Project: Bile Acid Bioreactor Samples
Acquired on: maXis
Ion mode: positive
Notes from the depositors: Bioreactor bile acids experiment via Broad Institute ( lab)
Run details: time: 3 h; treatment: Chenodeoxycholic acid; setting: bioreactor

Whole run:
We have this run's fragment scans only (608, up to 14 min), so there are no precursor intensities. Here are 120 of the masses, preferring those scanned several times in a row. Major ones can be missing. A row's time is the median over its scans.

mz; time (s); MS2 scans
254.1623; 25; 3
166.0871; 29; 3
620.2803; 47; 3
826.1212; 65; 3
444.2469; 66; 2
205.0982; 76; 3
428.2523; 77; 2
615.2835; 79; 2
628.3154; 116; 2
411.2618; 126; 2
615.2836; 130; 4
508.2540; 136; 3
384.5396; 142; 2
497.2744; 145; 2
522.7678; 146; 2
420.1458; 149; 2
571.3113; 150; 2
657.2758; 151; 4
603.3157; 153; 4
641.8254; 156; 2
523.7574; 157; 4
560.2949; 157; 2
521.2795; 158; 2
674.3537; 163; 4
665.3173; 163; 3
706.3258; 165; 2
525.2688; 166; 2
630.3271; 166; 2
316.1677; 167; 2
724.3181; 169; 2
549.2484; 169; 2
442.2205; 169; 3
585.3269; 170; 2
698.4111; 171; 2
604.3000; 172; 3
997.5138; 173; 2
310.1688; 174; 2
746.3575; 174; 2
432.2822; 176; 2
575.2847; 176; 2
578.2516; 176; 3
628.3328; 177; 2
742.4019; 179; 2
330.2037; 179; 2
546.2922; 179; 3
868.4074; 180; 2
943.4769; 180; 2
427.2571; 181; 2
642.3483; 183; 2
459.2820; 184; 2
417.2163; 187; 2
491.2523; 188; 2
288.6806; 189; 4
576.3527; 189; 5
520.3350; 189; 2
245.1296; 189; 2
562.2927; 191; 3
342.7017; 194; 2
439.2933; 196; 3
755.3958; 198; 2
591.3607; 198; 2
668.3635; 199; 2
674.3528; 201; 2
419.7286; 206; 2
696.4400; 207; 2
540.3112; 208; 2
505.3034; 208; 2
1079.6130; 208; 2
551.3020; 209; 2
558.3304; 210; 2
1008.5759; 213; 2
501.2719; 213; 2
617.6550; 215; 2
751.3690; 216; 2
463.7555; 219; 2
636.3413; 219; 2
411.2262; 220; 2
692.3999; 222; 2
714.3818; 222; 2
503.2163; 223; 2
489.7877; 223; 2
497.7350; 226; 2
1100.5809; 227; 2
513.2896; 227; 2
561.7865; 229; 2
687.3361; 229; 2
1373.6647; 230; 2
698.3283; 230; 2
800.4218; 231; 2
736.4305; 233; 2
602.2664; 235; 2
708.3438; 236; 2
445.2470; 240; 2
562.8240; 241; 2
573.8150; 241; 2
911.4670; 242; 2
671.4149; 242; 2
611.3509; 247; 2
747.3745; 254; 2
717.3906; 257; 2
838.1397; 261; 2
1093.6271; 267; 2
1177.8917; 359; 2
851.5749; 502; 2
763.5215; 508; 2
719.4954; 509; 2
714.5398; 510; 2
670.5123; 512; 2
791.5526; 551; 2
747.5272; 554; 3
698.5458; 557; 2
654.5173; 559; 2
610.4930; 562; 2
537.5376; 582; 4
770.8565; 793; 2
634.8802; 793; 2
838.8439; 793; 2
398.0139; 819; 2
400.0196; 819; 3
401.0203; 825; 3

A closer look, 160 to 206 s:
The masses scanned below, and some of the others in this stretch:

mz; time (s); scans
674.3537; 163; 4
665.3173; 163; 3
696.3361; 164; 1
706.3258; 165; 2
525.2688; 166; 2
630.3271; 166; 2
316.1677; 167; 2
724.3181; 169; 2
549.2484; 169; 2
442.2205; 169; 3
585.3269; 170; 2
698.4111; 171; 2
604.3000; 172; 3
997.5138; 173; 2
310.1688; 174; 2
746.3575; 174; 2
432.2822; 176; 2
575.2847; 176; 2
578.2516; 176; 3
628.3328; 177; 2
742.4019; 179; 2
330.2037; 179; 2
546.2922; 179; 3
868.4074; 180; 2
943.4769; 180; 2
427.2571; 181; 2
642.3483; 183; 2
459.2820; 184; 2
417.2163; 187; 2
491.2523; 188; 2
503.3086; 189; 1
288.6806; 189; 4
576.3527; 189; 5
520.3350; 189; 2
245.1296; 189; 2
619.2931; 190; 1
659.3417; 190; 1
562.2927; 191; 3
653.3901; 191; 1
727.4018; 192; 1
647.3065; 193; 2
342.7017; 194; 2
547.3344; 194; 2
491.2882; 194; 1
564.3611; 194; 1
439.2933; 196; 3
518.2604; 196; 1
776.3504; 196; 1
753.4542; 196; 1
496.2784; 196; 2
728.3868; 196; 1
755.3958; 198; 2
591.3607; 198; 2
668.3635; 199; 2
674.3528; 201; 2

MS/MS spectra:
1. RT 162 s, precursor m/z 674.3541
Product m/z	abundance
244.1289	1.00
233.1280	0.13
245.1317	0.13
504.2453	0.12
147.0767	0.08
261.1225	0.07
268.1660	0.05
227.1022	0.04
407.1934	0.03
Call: Tentatively CC(N)C(=O)NC(C(=O)N1CCCC1C(=O)NC(Cc1ccc(O)cc1)C(=O)N1CCCC1C(=O)NC(CCC(N)=O)C(=O)O)C(C)C or a related isomer (C32H47N7O9, [M+H]+).
Annotated peaks:
  147.0767 = C5H11N2O3+
  233.1280 = C13H17N2O2+
  268.1660 = C13H22N3O3+

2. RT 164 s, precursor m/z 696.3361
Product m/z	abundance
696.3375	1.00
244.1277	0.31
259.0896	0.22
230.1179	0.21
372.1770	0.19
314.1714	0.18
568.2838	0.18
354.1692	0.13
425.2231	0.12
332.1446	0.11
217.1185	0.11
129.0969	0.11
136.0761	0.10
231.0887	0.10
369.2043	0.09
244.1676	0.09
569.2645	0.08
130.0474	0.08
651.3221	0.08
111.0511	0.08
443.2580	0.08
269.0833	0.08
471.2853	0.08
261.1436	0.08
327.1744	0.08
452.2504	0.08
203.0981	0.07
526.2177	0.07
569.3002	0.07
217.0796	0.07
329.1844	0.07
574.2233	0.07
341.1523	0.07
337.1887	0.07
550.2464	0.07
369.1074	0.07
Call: Elutes with scan 1, and together they fit one molecule, C32H47N7O9, as [M+H]+ there and [M+Na]+ here. So this ion is probably C32H47N7NaO9+.
Annotated peaks:
  136.0761 = C8H10NO+
  696.3375 = precursor

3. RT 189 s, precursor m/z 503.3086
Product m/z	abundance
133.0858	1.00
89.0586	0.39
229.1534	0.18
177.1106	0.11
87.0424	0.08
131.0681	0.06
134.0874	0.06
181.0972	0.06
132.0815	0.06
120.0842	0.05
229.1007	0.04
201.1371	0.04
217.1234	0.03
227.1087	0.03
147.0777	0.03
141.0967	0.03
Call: [M+H]+ of C22H46O12, probably undecaethylene glycol, OCCOCCOCCOCCOCCOCCOCCOCCOCCOCCOCCO.
Candidates for C22H46O12 [M+H]+, with the chance of each:
  undecaethylene glycol, OCCOCCOCCOCCOCCOCCOCCOCCOCCOCCOCCO (85%)
  not listed (15%)
Annotated peaks:
  87.0424 = C4H7O2+
  89.0586 = C4H9O2+
  133.0858 = C6H13O3+
  177.1106 = C8H17O4+
  229.1007 = C18H13+

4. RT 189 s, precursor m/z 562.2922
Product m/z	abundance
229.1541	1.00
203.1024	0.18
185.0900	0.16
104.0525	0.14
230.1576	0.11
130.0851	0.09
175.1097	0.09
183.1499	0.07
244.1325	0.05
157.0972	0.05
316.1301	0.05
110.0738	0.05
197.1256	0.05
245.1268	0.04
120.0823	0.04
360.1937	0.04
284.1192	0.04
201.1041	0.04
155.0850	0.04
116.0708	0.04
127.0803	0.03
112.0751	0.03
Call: Likely formula C24H43N5O8S ([M+H]+, ion C24H44N5O8S+).
Annotated peaks:
  104.0525 = C4H10NS+
  120.0823 = C8H10N+
  157.0972 = C7H13N2O2+
  175.1097 = C7H15N2O3+
  183.1499 = C10H19N2O+
  197.1256 = C5H17N4O4+
  203.1024 = C8H15N2O4+
  229.1541 = C11H21N2O3+

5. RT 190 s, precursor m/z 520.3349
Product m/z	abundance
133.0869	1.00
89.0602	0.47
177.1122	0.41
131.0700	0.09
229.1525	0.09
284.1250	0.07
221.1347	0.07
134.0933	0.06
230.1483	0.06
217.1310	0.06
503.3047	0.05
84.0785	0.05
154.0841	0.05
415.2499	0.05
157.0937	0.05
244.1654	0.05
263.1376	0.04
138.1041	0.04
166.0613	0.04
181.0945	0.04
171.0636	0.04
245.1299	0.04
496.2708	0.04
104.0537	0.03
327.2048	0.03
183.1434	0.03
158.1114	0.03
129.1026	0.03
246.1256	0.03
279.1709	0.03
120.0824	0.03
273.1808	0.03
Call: Comes out with scan 3, and the two masses fit one molecule, C22H46O12, as [M+H]+ there and [M+NH4]+ here. [M+NH4]+ of C22H46O12, probably undecaethylene glycol, OCCOCCOCCOCCOCCOCCOCCOCCOCCOCCOCCO. Class: Organooxygen compounds.
Candidates for C22H46O12 [M+NH4]+, with the chance of each:
  undecaethylene glycol, OCCOCCOCCOCCOCCOCCOCCOCCOCCOCCOCCO (89%)
  not listed (11%)
Annotated peaks:
  89.0602 = C4H9O2+
  131.0700 = C6H11O3+
  133.0869 = C6H13O3+
  177.1122 = C8H17O4+
  221.1347 = C17H17+
  415.2499 = C18H39O10+
  503.3047 = C22H47O12+ (loss of NH3)

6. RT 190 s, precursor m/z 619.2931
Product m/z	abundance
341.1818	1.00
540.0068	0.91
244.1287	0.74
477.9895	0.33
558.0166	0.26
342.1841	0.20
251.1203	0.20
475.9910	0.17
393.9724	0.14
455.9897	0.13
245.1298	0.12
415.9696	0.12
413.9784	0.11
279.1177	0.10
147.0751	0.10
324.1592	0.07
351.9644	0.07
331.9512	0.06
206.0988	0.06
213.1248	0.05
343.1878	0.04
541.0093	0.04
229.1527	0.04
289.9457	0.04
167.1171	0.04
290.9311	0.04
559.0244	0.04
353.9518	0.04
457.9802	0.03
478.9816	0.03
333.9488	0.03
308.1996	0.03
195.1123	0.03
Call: Likely formula C29H42N6O7S ([M+H]+, ion C29H43N6O7S+).

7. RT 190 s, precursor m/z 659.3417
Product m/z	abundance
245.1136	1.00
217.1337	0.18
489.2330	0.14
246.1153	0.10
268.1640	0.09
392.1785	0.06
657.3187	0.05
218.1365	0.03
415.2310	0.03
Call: Likely CC(NC(=O)C(N)C(C)C)C(=O)N1CCCC1C(=O)NC(Cc1ccccc1)C(=O)N1CCCC1C(=O)NC(CCC(=O)O)C(=O)O or a close isomer (C32H46N6O9, [M+H]+).
Annotated peaks:
  217.1337 = C13H17N2O+

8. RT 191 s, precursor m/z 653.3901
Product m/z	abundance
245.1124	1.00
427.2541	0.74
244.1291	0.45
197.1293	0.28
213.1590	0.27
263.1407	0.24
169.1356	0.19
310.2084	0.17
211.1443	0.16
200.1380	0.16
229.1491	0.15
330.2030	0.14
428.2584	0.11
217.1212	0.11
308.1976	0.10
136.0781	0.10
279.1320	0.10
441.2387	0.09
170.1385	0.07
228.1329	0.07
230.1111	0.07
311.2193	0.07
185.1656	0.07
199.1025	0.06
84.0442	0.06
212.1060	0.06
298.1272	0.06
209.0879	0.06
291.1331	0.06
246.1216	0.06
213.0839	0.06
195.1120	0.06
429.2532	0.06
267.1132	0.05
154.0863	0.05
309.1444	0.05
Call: Tentatively CC(C)CC(NC(=O)C(N)C(C)C)C(=O)N1CCCC1C(=O)NC(C(=O)N1CCCC1C(=O)NC(CCC(=O)O)C(=O)O)C(C)C or a related isomer (C31H52N6O9, [M+H]+).
Candidates for C31H52N6O9 [M+H]+, with the chance of each:
  CC(C)CC(NC(=O)C(N)C(C)C)C(=O)N1CCCC1C(=O)NC(C(=O)N1CCCC1C(=O)NC(CCC(=O)O)C(=O)O)C(C)C (33%)
  not listed (67%)
Annotated peaks:
  84.0442 = C4H6NO+
  154.0863 = C8H12NO2+
  169.1356 = C9H17N2O+
  185.1656 = C10H21N2O+
  195.1120 = C10H15N2O2+
  197.1293 = C10H17N2O2+
  199.1025 = C4H15N4O5+
  209.0879 = C5H13N4O5+
  211.1443 = C11H19N2O2+
  213.0839 = C4H13N4O6+
  213.1590 = C11H21N2O2+
  244.1291 = C10H18N3O4+
  267.1132 = C16H15N2O2+
  308.1976 = C16H26N3O3+
  310.2084 = C11H28N5O5+
  330.2030 = C15H28N3O5+
  441.2387 = C20H33N4O7+

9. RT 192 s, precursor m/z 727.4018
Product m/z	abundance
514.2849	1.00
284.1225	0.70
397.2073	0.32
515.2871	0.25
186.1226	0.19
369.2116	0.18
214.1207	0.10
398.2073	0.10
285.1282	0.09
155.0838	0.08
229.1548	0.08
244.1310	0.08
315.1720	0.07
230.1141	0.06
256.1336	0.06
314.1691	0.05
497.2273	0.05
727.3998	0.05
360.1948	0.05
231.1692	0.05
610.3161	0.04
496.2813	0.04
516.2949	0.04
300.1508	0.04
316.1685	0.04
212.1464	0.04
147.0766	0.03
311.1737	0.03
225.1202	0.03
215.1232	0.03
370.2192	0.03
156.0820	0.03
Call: Best ion formula, uncertain: C32H55N8O11+.

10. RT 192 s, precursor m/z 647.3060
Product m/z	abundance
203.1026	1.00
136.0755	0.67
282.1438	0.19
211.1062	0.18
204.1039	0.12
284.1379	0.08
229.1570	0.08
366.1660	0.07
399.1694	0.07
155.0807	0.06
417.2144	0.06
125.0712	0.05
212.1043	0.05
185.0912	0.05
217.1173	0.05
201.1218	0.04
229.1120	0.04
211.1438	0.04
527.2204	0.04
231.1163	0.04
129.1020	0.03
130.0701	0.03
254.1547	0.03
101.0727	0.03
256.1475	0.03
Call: Likely formula C30H42N6O10 ([M+H]+, ion C30H43N6O10+). Class: Polypeptides.
Candidates for C30H42N6O10 [M+H]+, with the chance of each:
  CC(NC(=O)C(NC(=O)C1CCC(=O)N1)C(C)C)C(=O)NC(Cc1ccc(O)cc1)C(=O)N1CCCC1C(=O)NC(CO)C(=O)O (in silico) (17%)
  not listed (83%)
Annotated peaks:
  125.0712 = C6H9N2O+
  136.0755 = C8H10NO+
  155.0807 = C7H11N2O2+
  212.1043 = C9H14N3O3+
  229.1120 = C5H17N4O6+

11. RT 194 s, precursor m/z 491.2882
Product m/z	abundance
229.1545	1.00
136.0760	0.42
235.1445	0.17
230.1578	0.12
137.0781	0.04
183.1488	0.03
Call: The ion is C25H39N4O6+. Class: Carboxylic acids and derivatives.
Annotated peaks:
  136.0760 = C8H10NO+
  229.1545 = C11H21N2O3+
  235.1445 = C13H19N2O2+

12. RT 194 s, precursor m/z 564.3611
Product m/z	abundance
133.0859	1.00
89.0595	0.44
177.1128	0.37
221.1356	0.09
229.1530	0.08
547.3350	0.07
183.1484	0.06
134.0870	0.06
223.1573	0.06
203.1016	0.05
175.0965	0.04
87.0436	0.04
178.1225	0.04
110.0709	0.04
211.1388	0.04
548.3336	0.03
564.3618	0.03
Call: Level 3: C24H50O13 | [M+NH4]+ | dodecaethylene glycol or isomer | OCCOCCOCCOCCOCCOCCOCCOCCOCCOCCOCCOCCO.
Annotated peaks:
  87.0436 = C4H7O2+
  89.0595 = C4H9O2+
  133.0859 = C6H13O3+
  175.0965 = C8H15O4+
  177.1128 = C8H17O4+
  178.1225 = C11H16NO+
  547.3350 = C24H51O13+ (loss of NH3)
  548.3336 = C23H50NO13+ (loss of CH4)
  564.3618 = precursor

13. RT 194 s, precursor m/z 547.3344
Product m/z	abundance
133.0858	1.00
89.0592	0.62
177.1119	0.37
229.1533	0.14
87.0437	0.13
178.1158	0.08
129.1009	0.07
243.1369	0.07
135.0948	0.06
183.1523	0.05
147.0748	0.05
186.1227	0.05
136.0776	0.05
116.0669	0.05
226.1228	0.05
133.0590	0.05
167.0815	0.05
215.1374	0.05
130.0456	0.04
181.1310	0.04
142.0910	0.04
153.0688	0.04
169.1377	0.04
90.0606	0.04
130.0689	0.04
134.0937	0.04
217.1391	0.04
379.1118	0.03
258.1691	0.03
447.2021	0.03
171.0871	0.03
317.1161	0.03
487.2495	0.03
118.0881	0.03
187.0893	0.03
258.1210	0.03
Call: Appears at about the same time as scan 12, and the two masses fit one molecule, C24H50O13, as [M+NH4]+ there and [M+H]+ here. [M+H]+ of C24H50O13, probably dodecaethylene glycol, OCCOCCOCCOCCOCCOCCOCCOCCOCCOCCOCCOCCO. Class: Organooxygen compounds.
Candidates for C24H50O13 [M+H]+, with the chance of each:
  dodecaethylene glycol, OCCOCCOCCOCCOCCOCCOCCOCCOCCOCCOCCOCCO (83%)
  OCCOCCOCCOCCOCCOCCCCOCCOCCOCCOCCOCCOO (4%)
  not listed (13%)
Annotated peaks:
  87.0437 = C4H7O2+
  89.0592 = C4H9O2+
  133.0858 = C6H13O3+
  153.0688 = C12H9+
  177.1119 = C8H17O4+
  243.1369 = C16H19O2+

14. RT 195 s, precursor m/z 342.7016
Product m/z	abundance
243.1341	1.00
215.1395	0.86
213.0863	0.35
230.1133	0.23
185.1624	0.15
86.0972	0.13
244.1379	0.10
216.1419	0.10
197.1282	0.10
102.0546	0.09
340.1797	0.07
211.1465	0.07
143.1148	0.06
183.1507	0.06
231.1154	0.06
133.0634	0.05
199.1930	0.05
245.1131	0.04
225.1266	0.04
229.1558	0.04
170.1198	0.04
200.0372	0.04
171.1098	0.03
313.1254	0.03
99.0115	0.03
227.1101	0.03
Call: By mass alone: 102.0546 C4H8NO2+, 86.0972 C5H12N+. Formula: undetermined. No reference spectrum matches.

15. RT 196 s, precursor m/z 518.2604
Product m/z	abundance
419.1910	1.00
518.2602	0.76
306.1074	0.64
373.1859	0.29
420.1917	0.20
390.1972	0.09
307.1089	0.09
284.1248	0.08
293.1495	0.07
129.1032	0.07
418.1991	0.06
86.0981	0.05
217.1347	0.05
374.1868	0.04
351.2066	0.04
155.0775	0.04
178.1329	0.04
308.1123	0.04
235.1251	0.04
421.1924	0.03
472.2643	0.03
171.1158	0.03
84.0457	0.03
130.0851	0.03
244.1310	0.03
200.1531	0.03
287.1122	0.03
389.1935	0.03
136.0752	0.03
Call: Likely formula C23H37N5O7 ([M+Na]+, ion C23H37N5NaO7+).
Annotated peaks:
  86.0981 = C5H12N+
  129.1032 = C6H13N2O+
  217.1347 = C13H17N2O+
  518.2602 = precursor

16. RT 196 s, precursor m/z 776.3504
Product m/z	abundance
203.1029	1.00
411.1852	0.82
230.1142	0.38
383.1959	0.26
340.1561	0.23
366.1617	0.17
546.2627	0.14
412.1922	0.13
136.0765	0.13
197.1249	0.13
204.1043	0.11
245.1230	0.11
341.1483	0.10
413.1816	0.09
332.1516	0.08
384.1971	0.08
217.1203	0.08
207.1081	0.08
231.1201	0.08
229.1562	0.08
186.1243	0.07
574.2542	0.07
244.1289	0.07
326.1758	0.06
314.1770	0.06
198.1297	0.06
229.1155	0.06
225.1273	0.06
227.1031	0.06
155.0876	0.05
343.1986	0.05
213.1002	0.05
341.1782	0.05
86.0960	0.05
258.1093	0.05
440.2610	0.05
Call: Likely formula C35H49N7O13 ([M+H]+, ion C35H50N7O13+).
Annotated peaks:
  86.0960 = C5H12N+
  136.0765 = C8H10NO+
  186.1243 = C8H16N3O2+
  197.1249 = C5H17N4O4+
  207.1081 = C6H15N4O4+
  225.1273 = C16H17O+
  229.1155 = C5H17N4O6+
  229.1562 = C11H21N2O3+

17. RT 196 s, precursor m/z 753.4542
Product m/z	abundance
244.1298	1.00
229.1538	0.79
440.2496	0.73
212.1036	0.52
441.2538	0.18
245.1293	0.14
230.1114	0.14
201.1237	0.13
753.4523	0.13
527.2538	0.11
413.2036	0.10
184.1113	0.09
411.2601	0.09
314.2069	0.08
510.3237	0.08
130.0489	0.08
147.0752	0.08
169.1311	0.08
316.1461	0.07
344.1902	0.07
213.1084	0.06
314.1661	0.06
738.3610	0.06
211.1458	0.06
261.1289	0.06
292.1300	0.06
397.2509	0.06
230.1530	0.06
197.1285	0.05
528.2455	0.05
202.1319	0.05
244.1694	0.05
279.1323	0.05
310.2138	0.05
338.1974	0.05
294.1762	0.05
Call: Likely formula C35H60N8O10 ([M+H]+, ion C35H61N8O10+).
Annotated peaks:
  184.1113 = C13H14N+
  197.1285 = C10H17N2O2+
  201.1237 = C9H17N2O3+
  211.1458 = C11H19N2O2+
  212.1036 = C9H14N3O3+
  244.1694 = C16H22NO+
  294.1762 = C10H24N5O5+
  527.2538 = C21H35N8O8+
  528.2455 = C21H34N7O9+
  753.4523 = precursor

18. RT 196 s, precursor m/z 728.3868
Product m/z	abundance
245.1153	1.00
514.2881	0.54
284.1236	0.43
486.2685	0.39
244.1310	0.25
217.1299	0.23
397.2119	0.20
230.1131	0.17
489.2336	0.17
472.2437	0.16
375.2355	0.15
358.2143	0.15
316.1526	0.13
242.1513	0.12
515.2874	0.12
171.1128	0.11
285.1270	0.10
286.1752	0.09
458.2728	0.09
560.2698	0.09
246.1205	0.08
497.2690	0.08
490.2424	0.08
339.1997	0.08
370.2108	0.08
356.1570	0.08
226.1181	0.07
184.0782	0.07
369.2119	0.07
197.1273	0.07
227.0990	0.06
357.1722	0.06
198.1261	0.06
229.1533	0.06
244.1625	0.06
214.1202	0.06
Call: Formula candidates: C36H58NO14+ 0.15. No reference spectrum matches.

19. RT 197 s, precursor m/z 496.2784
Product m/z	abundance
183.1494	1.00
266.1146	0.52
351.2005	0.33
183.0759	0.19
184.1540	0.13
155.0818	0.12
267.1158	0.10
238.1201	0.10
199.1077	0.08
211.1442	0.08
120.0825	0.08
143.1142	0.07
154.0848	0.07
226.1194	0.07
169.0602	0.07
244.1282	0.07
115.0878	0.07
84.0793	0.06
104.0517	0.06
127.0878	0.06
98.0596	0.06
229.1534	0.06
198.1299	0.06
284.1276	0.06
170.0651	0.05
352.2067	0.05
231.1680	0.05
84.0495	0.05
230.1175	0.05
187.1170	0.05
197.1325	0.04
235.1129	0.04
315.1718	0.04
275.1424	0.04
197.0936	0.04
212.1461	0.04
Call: Appears at about the same time as scan 15, and together they fit one molecule, C23H37N5O7, as [M+Na]+ there and [M+H]+ here. That would make the ion C23H38N5O7+.
Candidates for C23H37N5O7 [M+H]+, with the chance of each:
  CCC(C)C(NC(=O)C1CCCN1C(=O)CNC(=O)C1CCC(=O)N1)C(=O)NC(C(=O)O)C(C)C (in silico) (13%)
  CC(C)CC(NC(=O)C1CCCN1C(=O)CNC(=O)C1CCC(=O)N1)C(=O)NC(C(=O)O)C(C)C (in silico) (3%)
  not listed (84%)
Annotated peaks:
  84.0793 = C5H10N+
  98.0596 = C5H8NO+
  115.0878 = C5H11N2O+
  120.0825 = C8H10N+
  127.0878 = C6H11N2O+
  155.0818 = C7H11N2O2+
  169.0602 = C7H9N2O3+
  170.0651 = C4H12NO6+
  183.0759 = C8H11N2O3+
  183.1494 = C10H19N2O+
  197.1325 = C15H17+
  198.1299 = C14H16N+
  199.1077 = C9H15N2O3+
  211.1442 = C11H19N2O2+
  226.1194 = C10H16N3O3+
  229.1534 = C11H21N2O3+
  230.1175 = C14H16NO2+
  231.1680 = C11H23N2O3+
  235.1129 = C17H15O+
  238.1201 = C11H16N3O3+
  266.1146 = C12H16N3O4+
  284.1276 = C12H18N3O5+
  315.1718 = C18H23N2O3+

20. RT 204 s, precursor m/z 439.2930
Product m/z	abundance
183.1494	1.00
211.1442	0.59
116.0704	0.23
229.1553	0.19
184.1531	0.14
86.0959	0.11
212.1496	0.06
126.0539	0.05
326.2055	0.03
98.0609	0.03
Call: Likely formula C22H38N4O5 ([M+H]+, ion C22H39N4O5+).
Candidates for C22H38N4O5 [M+H]+, with the chance of each:
  CC(C)CC(N)C(=O)N1CCCC1C(=O)NC(CC(C)C)C(=O)N1CCCC1C(=O)O (in silico) (7%)
  CCC(C)C(N)C(=O)N1CCCC1C(=O)NC(CC(C)C)C(=O)N1CCCC1C(=O)O (in silico) (4%)
  CCC(C)C(NC(=O)C1CCCN1C(=O)C(N)CC(C)C)C(=O)N1CCCC1C(=O)O (in silico) (3%)
  not listed (86%)
Annotated peaks:
  86.0959 = C5H12N+
  116.0704 = C5H10NO2+
  183.1494 = C10H19N2O+
  211.1442 = C11H19N2O2+
  229.1553 = C11H21N2O3+

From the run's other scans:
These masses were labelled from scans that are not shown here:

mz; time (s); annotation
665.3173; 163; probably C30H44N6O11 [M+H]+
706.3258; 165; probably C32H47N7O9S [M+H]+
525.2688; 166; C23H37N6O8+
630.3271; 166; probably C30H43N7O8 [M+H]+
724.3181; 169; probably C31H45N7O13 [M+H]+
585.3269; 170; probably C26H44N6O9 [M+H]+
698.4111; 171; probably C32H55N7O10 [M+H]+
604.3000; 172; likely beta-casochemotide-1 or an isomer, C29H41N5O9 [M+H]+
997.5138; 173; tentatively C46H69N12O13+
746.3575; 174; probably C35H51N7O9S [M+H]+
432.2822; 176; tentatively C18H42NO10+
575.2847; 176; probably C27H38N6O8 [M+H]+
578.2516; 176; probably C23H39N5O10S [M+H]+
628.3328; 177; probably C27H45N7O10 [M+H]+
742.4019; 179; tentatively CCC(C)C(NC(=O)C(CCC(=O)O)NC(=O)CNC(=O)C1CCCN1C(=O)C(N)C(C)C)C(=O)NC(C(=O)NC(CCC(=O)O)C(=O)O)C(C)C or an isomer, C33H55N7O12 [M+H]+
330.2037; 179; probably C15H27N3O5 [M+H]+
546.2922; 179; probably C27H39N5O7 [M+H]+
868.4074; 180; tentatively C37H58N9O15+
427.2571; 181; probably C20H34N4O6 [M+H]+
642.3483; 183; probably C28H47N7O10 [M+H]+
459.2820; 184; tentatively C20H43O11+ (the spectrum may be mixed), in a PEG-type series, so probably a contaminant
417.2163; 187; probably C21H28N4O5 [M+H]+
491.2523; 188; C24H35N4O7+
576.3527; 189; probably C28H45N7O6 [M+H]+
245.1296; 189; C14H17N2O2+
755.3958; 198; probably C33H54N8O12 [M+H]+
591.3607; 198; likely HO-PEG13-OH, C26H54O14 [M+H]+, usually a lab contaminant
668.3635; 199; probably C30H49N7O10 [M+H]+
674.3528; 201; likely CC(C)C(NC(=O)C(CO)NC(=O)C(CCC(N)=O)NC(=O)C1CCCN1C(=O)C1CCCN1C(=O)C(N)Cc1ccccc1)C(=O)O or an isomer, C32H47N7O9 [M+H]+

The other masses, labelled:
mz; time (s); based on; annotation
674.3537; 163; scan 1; tentatively CC(N)C(=O)NC(C(=O)N1CCCC1C(=O)NC(Cc1ccc(O)cc1)C(=O)N1CCCC1C(=O)NC(CCC(N)=O)C(=O)O)C(C)C or an isomer, C32H47N7O9 [M+H]+
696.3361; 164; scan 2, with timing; probably [M+Na]+ of the molecule that gives 674.3537 (C32H47N7O9)
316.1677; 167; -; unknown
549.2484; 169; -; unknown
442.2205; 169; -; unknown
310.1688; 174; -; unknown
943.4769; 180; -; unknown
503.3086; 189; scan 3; likely undecaethylene glycol, C22H46O12 [M+H]+, usually a lab contaminant
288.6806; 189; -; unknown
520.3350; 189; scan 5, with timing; probably [M+NH4]+ of the molecule that gives 503.3086 (likely undecaethylene glycol), usually a lab contaminant
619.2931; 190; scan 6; probably C29H42N6O7S [M+H]+
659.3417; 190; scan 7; likely CC(NC(=O)C(N)C(C)C)C(=O)N1CCCC1C(=O)NC(Cc1ccccc1)C(=O)N1CCCC1C(=O)NC(CCC(=O)O)C(=O)O or an isomer, C32H46N6O9 [M+H]+
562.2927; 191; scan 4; probably C24H43N5O8S [M+H]+
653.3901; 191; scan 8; tentatively CC(C)CC(NC(=O)C(N)C(C)C)C(=O)N1CCCC1C(=O)NC(C(=O)N1CCCC1C(=O)NC(CCC(=O)O)C(=O)O)C(C)C or an isomer, C31H52N6O9 [M+H]+
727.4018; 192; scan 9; tentatively C32H55N8O11+
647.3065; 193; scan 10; probably C30H42N6O10 [M+H]+
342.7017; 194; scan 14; unknown
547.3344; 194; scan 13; likely dodecaethylene glycol, C24H50O13 [M+H]+, usually a lab contaminant
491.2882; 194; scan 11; C25H39N4O6+
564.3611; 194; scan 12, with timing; probably [M+NH4]+ of the molecule that gives 547.3344 (likely dodecaethylene glycol), usually a lab contaminant
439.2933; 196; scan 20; probably C22H38N4O5 [M+H]+
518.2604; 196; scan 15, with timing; probably [M+Na]+ of the molecule that gives 496.2784 (C23H37N5O7)
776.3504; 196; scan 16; probably C35H49N7O13 [M+H]+
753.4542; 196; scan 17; probably C35H60N8O10 [M+H]+
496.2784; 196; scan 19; probably C23H37N5O7 [M+H]+
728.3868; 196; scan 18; unknown

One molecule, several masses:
- At 163 s, 2 masses probably come from one molecule, tentatively CC(N)C(=O)NC(C(=O)N1CCCC1C(=O)NC(Cc1ccc(O)cc1)C(=O)N1CCCC1C(=O)NC(CCC(N)=O)C(=O)O)C(C)C or an isomer (C32H47N7O9): 674.3537 [M+H]+ and 696.3361 [M+Na]+.
- At 189 s, 2 masses probably come from one molecule, likely undecaethylene glycol (C22H46O12), usually a lab contaminant: 503.3086 [M+H]+ and 520.3350 [M+NH4]+.
- At 194 s, 2 masses probably come from one molecule, likely dodecaethylene glycol (C24H50O13), usually a lab contaminant: 547.3344 [M+H]+ and 564.3611 [M+NH4]+.
- At 196 s, 2 masses probably come from one molecule, C23H37N5O7: 496.2784 [M+H]+ and 518.2604 [M+Na]+.